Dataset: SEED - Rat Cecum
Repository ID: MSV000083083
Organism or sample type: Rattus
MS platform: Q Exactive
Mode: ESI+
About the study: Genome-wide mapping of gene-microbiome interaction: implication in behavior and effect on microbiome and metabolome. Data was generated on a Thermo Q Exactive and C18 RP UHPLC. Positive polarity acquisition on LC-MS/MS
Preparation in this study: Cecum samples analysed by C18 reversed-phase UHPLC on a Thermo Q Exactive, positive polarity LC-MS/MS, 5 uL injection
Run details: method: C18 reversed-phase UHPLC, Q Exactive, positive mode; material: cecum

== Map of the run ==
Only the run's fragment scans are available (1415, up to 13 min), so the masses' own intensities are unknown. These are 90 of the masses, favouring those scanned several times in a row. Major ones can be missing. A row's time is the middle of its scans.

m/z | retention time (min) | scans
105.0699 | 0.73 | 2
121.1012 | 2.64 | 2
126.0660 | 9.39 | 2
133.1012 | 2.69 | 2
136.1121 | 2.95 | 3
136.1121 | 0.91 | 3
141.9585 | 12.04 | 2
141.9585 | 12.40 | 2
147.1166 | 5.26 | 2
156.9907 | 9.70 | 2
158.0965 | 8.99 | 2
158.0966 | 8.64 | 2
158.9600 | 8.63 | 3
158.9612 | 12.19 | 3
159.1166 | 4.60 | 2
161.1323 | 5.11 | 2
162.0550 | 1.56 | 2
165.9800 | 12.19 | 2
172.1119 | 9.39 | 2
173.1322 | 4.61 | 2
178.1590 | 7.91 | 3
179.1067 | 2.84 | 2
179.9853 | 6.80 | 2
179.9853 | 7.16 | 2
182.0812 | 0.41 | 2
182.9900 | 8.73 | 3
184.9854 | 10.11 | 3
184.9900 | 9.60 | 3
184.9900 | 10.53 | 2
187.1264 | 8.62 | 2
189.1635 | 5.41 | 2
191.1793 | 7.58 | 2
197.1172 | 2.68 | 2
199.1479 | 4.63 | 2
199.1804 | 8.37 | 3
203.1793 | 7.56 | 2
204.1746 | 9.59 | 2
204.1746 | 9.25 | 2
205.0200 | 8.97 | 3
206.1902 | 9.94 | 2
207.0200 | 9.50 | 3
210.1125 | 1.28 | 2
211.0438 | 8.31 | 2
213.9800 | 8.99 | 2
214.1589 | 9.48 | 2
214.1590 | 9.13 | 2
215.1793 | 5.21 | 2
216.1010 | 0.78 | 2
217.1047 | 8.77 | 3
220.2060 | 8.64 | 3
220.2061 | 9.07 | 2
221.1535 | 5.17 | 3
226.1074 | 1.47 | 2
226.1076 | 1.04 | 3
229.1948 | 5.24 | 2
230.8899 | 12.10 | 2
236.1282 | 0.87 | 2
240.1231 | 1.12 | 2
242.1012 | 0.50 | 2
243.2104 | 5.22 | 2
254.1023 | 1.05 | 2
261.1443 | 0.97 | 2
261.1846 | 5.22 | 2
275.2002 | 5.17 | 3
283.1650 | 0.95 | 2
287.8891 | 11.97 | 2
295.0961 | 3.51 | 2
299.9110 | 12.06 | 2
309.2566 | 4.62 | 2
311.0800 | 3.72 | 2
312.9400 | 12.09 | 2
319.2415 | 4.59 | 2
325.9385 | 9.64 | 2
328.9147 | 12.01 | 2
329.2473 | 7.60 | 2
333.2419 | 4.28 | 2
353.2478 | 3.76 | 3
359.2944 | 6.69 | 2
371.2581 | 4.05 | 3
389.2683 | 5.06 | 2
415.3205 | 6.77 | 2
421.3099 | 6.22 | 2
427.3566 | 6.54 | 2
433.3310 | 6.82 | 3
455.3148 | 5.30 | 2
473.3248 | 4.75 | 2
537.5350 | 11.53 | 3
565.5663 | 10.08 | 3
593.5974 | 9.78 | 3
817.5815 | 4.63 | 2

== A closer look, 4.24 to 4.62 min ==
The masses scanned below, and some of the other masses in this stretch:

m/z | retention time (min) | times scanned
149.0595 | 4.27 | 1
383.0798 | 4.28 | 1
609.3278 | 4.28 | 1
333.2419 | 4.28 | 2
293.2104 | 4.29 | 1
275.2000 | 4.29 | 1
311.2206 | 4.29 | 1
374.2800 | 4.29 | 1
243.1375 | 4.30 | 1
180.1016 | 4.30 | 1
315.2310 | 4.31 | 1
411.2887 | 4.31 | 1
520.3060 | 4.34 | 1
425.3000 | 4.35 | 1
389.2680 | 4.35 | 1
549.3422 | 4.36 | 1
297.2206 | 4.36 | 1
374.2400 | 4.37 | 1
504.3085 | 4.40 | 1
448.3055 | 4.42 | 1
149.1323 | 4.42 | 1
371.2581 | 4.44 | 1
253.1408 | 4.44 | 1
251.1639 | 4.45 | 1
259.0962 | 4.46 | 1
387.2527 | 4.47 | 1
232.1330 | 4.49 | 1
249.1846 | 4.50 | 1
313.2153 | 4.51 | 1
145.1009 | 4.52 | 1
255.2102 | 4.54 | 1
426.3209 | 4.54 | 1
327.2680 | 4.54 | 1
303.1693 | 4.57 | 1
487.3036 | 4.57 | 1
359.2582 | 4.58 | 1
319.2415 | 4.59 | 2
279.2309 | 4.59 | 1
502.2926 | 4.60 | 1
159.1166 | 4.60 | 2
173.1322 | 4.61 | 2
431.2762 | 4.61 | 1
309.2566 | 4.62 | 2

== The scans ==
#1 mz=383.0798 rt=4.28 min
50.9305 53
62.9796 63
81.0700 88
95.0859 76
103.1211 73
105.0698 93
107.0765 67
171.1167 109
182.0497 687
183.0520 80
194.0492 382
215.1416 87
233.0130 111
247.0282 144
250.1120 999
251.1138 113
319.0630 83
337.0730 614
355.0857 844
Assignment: Precursor loses CO to 355.0857. By mass alone: 171.1167 C13H15+, 105.0698 C8H9+, 95.0859 C7H11+, 81.0700 C6H9+.

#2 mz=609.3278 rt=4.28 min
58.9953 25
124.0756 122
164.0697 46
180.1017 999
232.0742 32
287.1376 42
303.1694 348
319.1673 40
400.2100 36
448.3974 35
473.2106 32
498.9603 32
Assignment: Likely formula C33H44N4O7 ([M+H]+, ion C33H45N4O7+). Confidence 0.85. Class: Tetrapyrroles and derivatives.
Fragment ions: 124.0756: C7H10NO+; 164.0697: C9H10NO2+; 180.1017: C10H14NO2+; 287.1376: C16H19N2O3+; 303.1694: C17H23N2O3+

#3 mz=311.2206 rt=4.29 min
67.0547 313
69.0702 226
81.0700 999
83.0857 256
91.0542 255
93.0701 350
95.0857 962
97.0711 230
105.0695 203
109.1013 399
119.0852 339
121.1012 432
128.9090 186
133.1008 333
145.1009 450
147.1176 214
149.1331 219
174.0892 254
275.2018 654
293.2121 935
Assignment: The ion is C18H31O4+. Confidence 1.00.
Fragment ions: 67.0547: C5H7+; 69.0702: C5H9+; 81.0700: C6H9+; 83.0857: C6H11+; 91.0542: C7H7+; 93.0701: C7H9+; 95.0857: C7H11+; 105.0695: C8H9+; 109.1013: C8H13+; 119.0852: C9H11+ loss of C9H20O4; 121.1012: C9H13+ loss of C9H18O4; 133.1008: C10H13+ loss of C8H18O4; 145.1009: C11H13+; 147.1176: C11H15+ loss of C7H16O4; 149.1331: C11H17+ loss of C7H14O4; 293.2121: C18H29O3+ loss of H2O

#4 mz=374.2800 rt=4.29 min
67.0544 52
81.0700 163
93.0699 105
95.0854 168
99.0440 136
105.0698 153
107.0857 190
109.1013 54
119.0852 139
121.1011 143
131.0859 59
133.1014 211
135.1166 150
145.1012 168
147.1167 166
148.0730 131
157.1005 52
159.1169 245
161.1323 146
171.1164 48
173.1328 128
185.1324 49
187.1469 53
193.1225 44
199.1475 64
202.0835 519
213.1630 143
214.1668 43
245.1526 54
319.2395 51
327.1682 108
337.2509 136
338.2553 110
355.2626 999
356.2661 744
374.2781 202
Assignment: By mass alone: 173.1328 C13H17+, 161.1323 C12H17+, 159.1169 C12H15+, 157.1005 C12H13+, 147.1167 C11H15+, 145.1012 C11H13+, 135.1166 C10H15+, 133.1014 C10H13+, 131.0859 C10H11+, 121.1011 C9H13+, 119.0852 C9H11+, 109.1013 C8H13+, 107.0857 C8H11+, 105.0698 C8H9+, 99.0440 C5H7O2+, 95.0854 C7H11+, 93.0699 C7H9+, 81.0700 C6H9+, 67.0544 C5H7+.

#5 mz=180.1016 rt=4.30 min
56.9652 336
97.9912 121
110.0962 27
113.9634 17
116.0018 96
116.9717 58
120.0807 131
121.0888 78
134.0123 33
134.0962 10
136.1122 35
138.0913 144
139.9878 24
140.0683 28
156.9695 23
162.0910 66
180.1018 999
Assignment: The ion is C10H14NO2+. Possibly formed in the source.

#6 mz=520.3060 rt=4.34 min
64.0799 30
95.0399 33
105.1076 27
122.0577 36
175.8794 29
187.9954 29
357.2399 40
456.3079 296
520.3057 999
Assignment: Tentative composition C27H47NNaO5S+. Confidence 0.69.
Fragment ions: 122.0577: C5H9NNaO+; 357.2399: C21H34NaO3+ loss of C6H13NO2S; 456.3079: C26H43NNaO4+ loss of CH4OS; 520.3057: precursor
Possible structures for C27H47NO5S [M+Na]+ (probability): CC(CCC(=O)NCCS(C)=O)C1CCC2C3C(O)CC4CC(O)CCC4(C)C3CC(O)C12C 13%; none of these 87%

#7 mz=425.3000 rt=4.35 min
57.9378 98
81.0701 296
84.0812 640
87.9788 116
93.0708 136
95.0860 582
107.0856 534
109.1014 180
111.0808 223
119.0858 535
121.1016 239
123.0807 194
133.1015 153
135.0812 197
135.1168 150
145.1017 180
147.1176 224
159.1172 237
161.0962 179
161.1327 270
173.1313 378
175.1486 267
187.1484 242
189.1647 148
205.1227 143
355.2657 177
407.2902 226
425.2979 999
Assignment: Ranked ion formulas (unconfirmed): C23H41N2O5+ 0.90. If right, neutral C23H40N2O5, [M+H]+. Assuming C23H41N2O5+: fragment formulas: 407.2902 C23H39N2O4+, 205.1227 C13H17O2+, 187.1484 C14H19+, 175.1486 C13H19+, 161.1327 C12H17+, 161.0962 C11H13O+, 159.1172 C12H15+, 147.1176 C11H15+, 145.1017 C11H13+, 135.1168 C10H15+, 135.0812 C9H11O+, 133.1015 C10H13+, 123.0807 C8H11O+, 121.1016 C9H13+, 119.0858 C9H11+, 111.0808 C7H11O+, 109.1014 C8H13+, 107.0856 C8H11+, 95.0860 C7H11+, 93.0708 C7H9+, 84.0812 C5H10N+, 81.0701 C6H9+. Precursor loses H2O to 407.2902.

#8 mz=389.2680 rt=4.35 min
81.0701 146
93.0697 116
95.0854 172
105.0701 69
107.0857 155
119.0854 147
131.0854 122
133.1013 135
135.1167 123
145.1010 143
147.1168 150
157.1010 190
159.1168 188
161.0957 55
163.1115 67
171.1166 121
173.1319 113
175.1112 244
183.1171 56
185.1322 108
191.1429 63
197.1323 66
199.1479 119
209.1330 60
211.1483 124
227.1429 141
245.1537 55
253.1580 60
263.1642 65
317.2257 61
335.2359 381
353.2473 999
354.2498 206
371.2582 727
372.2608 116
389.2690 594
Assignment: Likely formula C24H40O6 ([M+H-2H2O]+, ion C24H37O4+). Confidence 0.82. Class: Steroids and steroid derivatives.
Fragment ions: 81.0701: C6H9+; 93.0697: C7H9+; 95.0854: C7H11+; 105.0701: C8H9+; 107.0857: C8H11+; 119.0854: C9H11+; 131.0854: C10H11+; 133.1013: C10H13+; 135.1167: C10H15+; 145.1010: C11H13+; 147.1168: C11H15+; 157.1010: C12H13+; 159.1168: C12H15+; 161.0957: C11H13O+; 163.1115: C11H15O+; 171.1166: C13H15+; 173.1319: C13H17+; 175.1112: C12H15O+; 183.1171: C14H15+; 185.1322: C14H17+; 191.1429: C13H19O+ loss of C11H18O3; 197.1323: C15H17+ loss of C9H20O4; 199.1479: C15H19+ loss of C9H18O4; 209.1330: C16H17+; 211.1483: C16H19+ loss of C8H18O4; 227.1429: C16H19O+ loss of C8H18O3; 245.1537: C16H21O2+ loss of C8H16O2; 263.1642: C16H23O3+ loss of C8H14O; 317.2257: C24H29+; 335.2359: C24H31O+ loss of 3 H2O; 353.2473: C24H33O2+ loss of 2 H2O; 371.2582: C24H35O3+ loss of H2O; 389.2690: precursor
Possible structures (probability): 3beta,7alpha,12alpha-Trihydroxychol-5-en-24-oic Acid, CC(CCC(=O)O)C1CCC2C3C(O)C=C4CC(O)CCC4(C)C3CC(O)C12C as [M+H-H2O]+ 11%; CC(CCC(=O)O)C1CCC2C3C(O)C(O)C4CC(O)CCC4(C)C3CC(O)C12C as [M+H-2H2O]+ 5%; CC(CCC(=O)O)C1CCC2C3C(=O)C(O)C4CC(O)CCC4(C)C3CCC12C as [M+H-H2O]+ 4%; none of these 80%

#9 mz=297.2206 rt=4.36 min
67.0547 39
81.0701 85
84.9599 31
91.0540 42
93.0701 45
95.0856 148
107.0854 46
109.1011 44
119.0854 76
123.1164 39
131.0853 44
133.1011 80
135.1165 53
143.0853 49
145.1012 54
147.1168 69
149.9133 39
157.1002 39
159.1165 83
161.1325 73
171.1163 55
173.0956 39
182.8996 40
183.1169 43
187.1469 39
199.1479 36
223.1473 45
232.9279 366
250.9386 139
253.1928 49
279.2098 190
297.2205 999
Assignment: The ion is C21H29O+. Confidence 0.92. Class: Steroids and steroid derivatives.
Fragment ions: 67.0547: C5H7+; 81.0701: C6H9+; 91.0540: C7H7+; 93.0701: C7H9+; 95.0856: C7H11+; 107.0854: C8H11+ loss of C13H18O; 109.1011: C8H13+ loss of C13H16O; 119.0854: C9H11+ loss of C12H18O; 123.1164: C9H15+ loss of C12H14O; 131.0853: C10H11+ loss of C11H18O; 133.1011: C10H13+ loss of C11H16O; 135.1165: C10H15+ loss of C11H14O; 143.0853: C11H11+ loss of C10H18O; 145.1012: C11H13+ loss of C10H16O; 147.1168: C11H15+ loss of C10H14O; 157.1002: C12H13+ loss of C9H16O; 159.1165: C12H15+ loss of C9H14O; 161.1325: C12H17+ loss of C9H12O; 171.1163: C13H15+ loss of C8H14O; 173.0956: C12H13O+ loss of C9H16; 183.1169: C14H15+ loss of C7H14O; 199.1479: C15H19+ loss of C6H10O; 223.1473: C17H19+ loss of C4H10O; 279.2098: C21H27+ loss of H2O; 297.2205: precursor
Possible structures (probability): CC(=O)C1CCC2C3C=C=C4CC(O)CCC4(C)C3CCC12C as [M+H-H2O]+ 8%; CC(=O)C1CCC2C3C=CC4=CC=CCC4(C)C3CCC12C as [M+H]+ 4%; none of these 88%

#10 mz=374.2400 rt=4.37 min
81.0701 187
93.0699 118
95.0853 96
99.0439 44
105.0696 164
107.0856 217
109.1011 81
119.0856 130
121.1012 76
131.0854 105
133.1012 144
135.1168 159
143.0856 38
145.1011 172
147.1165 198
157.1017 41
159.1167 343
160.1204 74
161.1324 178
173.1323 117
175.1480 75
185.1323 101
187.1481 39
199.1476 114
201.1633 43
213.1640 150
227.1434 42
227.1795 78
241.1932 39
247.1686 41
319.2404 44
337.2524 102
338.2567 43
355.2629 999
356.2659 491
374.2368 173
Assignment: By mass alone: 173.1323 C13H17+, 161.1324 C12H17+, 159.1167 C12H15+, 147.1165 C11H15+, 145.1011 C11H13+, 135.1168 C10H15+, 133.1012 C10H13+, 131.0854 C10H11+, 121.1012 C9H13+, 119.0856 C9H11+, 109.1011 C8H13+, 107.0856 C8H11+, 105.0696 C8H9+, 95.0853 C7H11+, 93.0699 C7H9+, 81.0701 C6H9+.

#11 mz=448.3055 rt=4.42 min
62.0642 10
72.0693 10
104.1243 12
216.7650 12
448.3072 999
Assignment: Tentative composition C26H42NO5+.

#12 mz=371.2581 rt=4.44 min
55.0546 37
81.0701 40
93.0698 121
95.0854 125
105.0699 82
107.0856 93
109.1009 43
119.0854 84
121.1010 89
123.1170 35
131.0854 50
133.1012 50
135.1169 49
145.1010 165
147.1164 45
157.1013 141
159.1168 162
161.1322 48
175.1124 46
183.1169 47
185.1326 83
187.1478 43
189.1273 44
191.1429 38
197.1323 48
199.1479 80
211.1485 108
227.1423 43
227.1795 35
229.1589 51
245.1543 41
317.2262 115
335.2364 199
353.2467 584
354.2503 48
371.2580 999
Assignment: The ion is C24H35O3+. Confidence 1.00. Class: Steroids and steroid derivatives.
Fragment ions: 55.0546: C4H7+; 81.0701: C6H9+; 93.0698: C7H9+; 95.0854: C7H11+; 105.0699: C8H9+; 107.0856: C8H11+; 109.1009: C8H13+; 119.0854: C9H11+; 121.1010: C9H13+; 123.1170: C9H15+; 131.0854: C10H11+; 133.1012: C10H13+; 135.1169: C10H15+; 145.1010: C11H13+; 147.1164: C11H15+; 157.1013: C12H13+; 159.1168: C12H15+; 161.1322: C12H17+; 175.1124: C12H15O+ loss of C12H20O2; 183.1169: C14H15+ loss of C10H20O3; 185.1326: C14H17+ loss of C10H18O3; 187.1478: C14H19+ loss of C10H16O3; 189.1273: C13H17O+ loss of C11H18O2; 191.1429: C13H19O+ loss of C11H16O2; 197.1323: C15H17+ loss of C9H18O3; 199.1479: C15H19+ loss of C9H16O3; 211.1485: C16H19+ loss of C8H16O3; 227.1423: C16H19O+ loss of C8H16O2; 227.1795: C17H23+ loss of C7H12O3; 229.1589: C16H21O+ loss of C8H14O2; 245.1543: C16H21O2+ loss of C8H14O; 317.2262: C24H29+ loss of 3 H2O; 335.2364: C24H31O+ loss of 2 H2O; 353.2467: C24H33O2+ loss of H2O; 371.2580: precursor

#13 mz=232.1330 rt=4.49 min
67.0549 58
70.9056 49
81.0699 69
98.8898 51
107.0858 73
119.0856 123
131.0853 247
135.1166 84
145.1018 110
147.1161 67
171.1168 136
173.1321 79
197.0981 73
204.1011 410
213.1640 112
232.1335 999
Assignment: The ion is C14H18NO2+. Confidence 0.95.
Fragment ions: 67.0549: C5H7+ loss of C9H11NO2; 81.0699: C6H9+ loss of C8H9NO2; 107.0858: C8H11+ loss of C6H7NO2; 119.0856: C9H11+ loss of C5H7NO2; 131.0853: C10H11+ loss of C4H7NO2; 135.1166: C10H15+ loss of C4H3NO2; 145.1018: C11H13+ loss of C3H5NO2; 147.1161: C11H15+ loss of C3H3NO2; 171.1168: C13H15+ loss of CH3NO2; 173.1321: C13H17+ loss of CHNO2; 204.1011: C12H14NO2+ loss of C2H4; 232.1335: precursor

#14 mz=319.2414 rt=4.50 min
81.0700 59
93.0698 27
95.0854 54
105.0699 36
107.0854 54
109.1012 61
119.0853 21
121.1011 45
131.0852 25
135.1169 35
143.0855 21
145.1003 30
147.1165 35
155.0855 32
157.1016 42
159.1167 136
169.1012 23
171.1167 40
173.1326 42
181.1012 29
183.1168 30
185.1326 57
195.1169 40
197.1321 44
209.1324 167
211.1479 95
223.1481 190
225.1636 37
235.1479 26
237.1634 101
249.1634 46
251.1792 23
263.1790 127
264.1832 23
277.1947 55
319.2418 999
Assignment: Tentative composition C24H31+. This scan alone may not settle the call. Confidence 0.68.
Fragment ions: 81.0700: C6H9+; 93.0698: C7H9+; 95.0854: C7H11+; 105.0699: C8H9+; 107.0854: C8H11+; 109.1012: C8H13+; 119.0853: C9H11+; 121.1011: C9H13+ loss of C15H18; 131.0852: C10H11+ loss of C14H20; 135.1169: C10H15+ loss of C14H16; 143.0855: C11H11+ loss of C13H20; 145.1003: C11H13+ loss of C13H18; 147.1165: C11H15+ loss of C13H16; 155.0855: C12H11+ loss of C12H20; 157.1016: C12H13+ loss of C12H18; 159.1167: C12H15+ loss of C12H16; 169.1012: C13H13+ loss of C11H18; 171.1167: C13H15+ loss of C11H16; 173.1326: C13H17+ loss of C11H14; 181.1012: C14H13+ loss of C10H18; 183.1168: C14H15+ loss of C10H16; 185.1326: C14H17+ loss of C10H14; 195.1169: C15H15+ loss of C9H16; 197.1321: C15H17+ loss of C9H14; 209.1324: C16H17+ loss of C8H14; 211.1479: C16H19+ loss of C8H12; 223.1481: C17H19+ loss of C7H12; 225.1636: C17H21+ loss of C7H10; 235.1479: C18H19+ loss of C6H12; 237.1634: C18H21+ loss of C6H10; 249.1634: C19H21+ loss of C5H10; 251.1792: C19H23+ loss of C5H8; 263.1790: C20H23+ loss of C4H8; 277.1947: C21H25+ loss of C3H6; 319.2418: precursor

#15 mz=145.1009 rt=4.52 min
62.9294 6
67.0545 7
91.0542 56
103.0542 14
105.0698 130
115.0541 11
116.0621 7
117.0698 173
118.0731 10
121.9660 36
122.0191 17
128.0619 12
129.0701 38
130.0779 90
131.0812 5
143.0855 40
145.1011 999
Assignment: The ion is C11H13+. Confidence 1.00.
Fragment ions: 67.0545: C5H7+ loss of C6H6; 91.0542: C7H7+ loss of C4H6; 103.0542: C8H7+ loss of C3H6; 105.0698: C8H9+ loss of C3H4; 115.0541: C9H7+ loss of C2H6; 117.0698: C9H9+ loss of C2H4; 129.0701: C10H9+ loss of CH4; 130.0779: C10H10+•; 145.1011: precursor

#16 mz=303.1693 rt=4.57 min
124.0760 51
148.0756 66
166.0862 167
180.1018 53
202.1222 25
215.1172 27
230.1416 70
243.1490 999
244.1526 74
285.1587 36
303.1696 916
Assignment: Tentatively CCC1=C(C)C(=O)NC1=Cc1[nH]c(C)c(CCC(=O)O)c1C or a related isomer (C17H22N2O3, [M+H]+). Confidence 0.52. Class: Tetrapyrroles and derivatives.
Fragment ions: 124.0760: C7H10NO+ loss of C10H13NO2; 148.0756: C9H10NO+ loss of C8H13NO2; 166.0862: C9H12NO2+ loss of C8H11NO; 180.1018: C10H14NO2+ loss of C7H9NO; 243.1490: C15H19N2O+ loss of C2H4O2; 303.1696: precursor
Possible structures for C17H22N2O3 [M+H]+ (probability): CCC1=C(C)C(=O)NC1=Cc1[nH]c(C)c(CCC(=O)O)c1C 29%; CCC1=C(CC)C(=Cc2[nH]cc(CCC(=O)O)c2C)NC1=O 5%; CCC1=C(C)C(=O)NC1=Cc1cc(C)c(CCCC(=O)O)[nH]1 4%; none of these 62%

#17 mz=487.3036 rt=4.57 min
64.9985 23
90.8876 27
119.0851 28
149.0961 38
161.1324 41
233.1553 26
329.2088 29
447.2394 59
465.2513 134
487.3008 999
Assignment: By mass alone: 161.1324 C12H17+, 149.0961 C10H13O+, 119.0851 C9H11+.

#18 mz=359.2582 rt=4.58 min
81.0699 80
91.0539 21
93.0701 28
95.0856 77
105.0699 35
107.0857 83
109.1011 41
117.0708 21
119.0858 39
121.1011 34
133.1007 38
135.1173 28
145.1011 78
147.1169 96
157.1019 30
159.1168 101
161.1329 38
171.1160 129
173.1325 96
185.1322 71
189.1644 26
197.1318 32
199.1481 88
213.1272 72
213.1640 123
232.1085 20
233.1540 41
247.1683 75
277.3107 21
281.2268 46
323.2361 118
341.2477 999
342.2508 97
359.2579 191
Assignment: The ion is C23H35O3+. Confidence 1.00.
Fragment ions: 81.0699: C6H9+; 95.0856: C7H11+; 107.0857: C8H11+; 109.1011: C8H13+; 145.1011: C11H13+; 147.1169: C11H15+; 159.1168: C12H15+; 171.1160: C13H15+ loss of C10H20O3; 173.1325: C13H17+ loss of C10H18O3; 185.1322: C14H17+ loss of C9H18O3; 199.1481: C15H19+ loss of C8H16O3; 213.1272: C15H17O+ loss of C8H18O2; 213.1640: C16H21+ loss of C7H14O3; 233.1540: C15H21O2+ loss of C8H14O; 247.1683: C16H23O2+ loss of C7H12O; 281.2268: C21H29+ loss of C2H6O3; 323.2361: C23H31O+ loss of 2 H2O; 341.2477: C23H33O2+ loss of H2O; 359.2579: precursor

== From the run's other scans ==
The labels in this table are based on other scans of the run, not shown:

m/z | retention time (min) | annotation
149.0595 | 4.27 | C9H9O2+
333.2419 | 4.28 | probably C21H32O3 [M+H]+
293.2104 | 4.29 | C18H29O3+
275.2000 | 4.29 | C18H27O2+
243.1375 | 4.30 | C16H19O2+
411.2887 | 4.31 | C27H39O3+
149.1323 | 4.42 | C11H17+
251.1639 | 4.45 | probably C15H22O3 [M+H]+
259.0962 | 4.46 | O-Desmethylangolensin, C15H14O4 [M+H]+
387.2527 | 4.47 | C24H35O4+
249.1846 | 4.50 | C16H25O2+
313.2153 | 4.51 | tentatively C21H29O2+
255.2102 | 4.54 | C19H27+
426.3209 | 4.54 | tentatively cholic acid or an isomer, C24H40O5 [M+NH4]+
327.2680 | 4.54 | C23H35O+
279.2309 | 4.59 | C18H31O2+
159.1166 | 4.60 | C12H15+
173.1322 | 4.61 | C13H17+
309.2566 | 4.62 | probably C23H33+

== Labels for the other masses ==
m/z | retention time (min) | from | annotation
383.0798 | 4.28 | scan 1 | unassigned
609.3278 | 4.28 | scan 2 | probably C33H44N4O7 [M+H]+
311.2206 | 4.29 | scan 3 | C18H31O4+
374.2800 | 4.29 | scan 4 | unassigned
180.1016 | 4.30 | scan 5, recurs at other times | probably C10H14NO2+ (perhaps background, or a peak's tail)
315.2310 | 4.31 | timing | probably [M+H-H2O]+ of the molecule that gives 333.2419 (C21H32O3)
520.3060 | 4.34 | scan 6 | tentatively C27H47NNaO5S+
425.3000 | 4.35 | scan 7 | unassigned
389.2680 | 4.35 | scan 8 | probably C24H40O6 [M+H-2H2O]+
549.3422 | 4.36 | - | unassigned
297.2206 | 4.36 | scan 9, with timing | probably [M+H-2H2O]+ of the molecule that gives 333.2419 (C21H32O3)
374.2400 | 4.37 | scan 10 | unassigned
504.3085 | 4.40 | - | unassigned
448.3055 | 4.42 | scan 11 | tentatively C26H42NO5+
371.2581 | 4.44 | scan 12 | C24H35O3+
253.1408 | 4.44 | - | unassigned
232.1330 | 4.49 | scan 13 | C14H18NO2+
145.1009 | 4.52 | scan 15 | C11H13+
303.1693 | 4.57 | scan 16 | tentatively CCC1=C(C)C(=O)NC1=Cc1[nH]c(C)c(CCC(=O)O)c1C or an isomer, C17H22N2O3 [M+H]+
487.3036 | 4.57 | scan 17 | unassigned
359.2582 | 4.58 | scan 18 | C23H35O3+
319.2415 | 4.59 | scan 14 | tentatively C24H31+
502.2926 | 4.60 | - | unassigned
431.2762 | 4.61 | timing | probably [M+Na]+ of the molecule that gives 426.3209 (tentatively cholic acid or an isomer)

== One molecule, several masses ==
- At 4.28 min, 3 masses probably come from one molecule, C21H32O3: 333.2419 [M+H]+, 315.2310 [M+H-H2O]+ and 297.2206 [M+H-2H2O]+.
- At 4.54 min, 2 masses probably come from one molecule, tentatively cholic acid or an isomer (C24H40O5): 426.3209 [M+NH4]+ and 431.2762 [M+Na]+.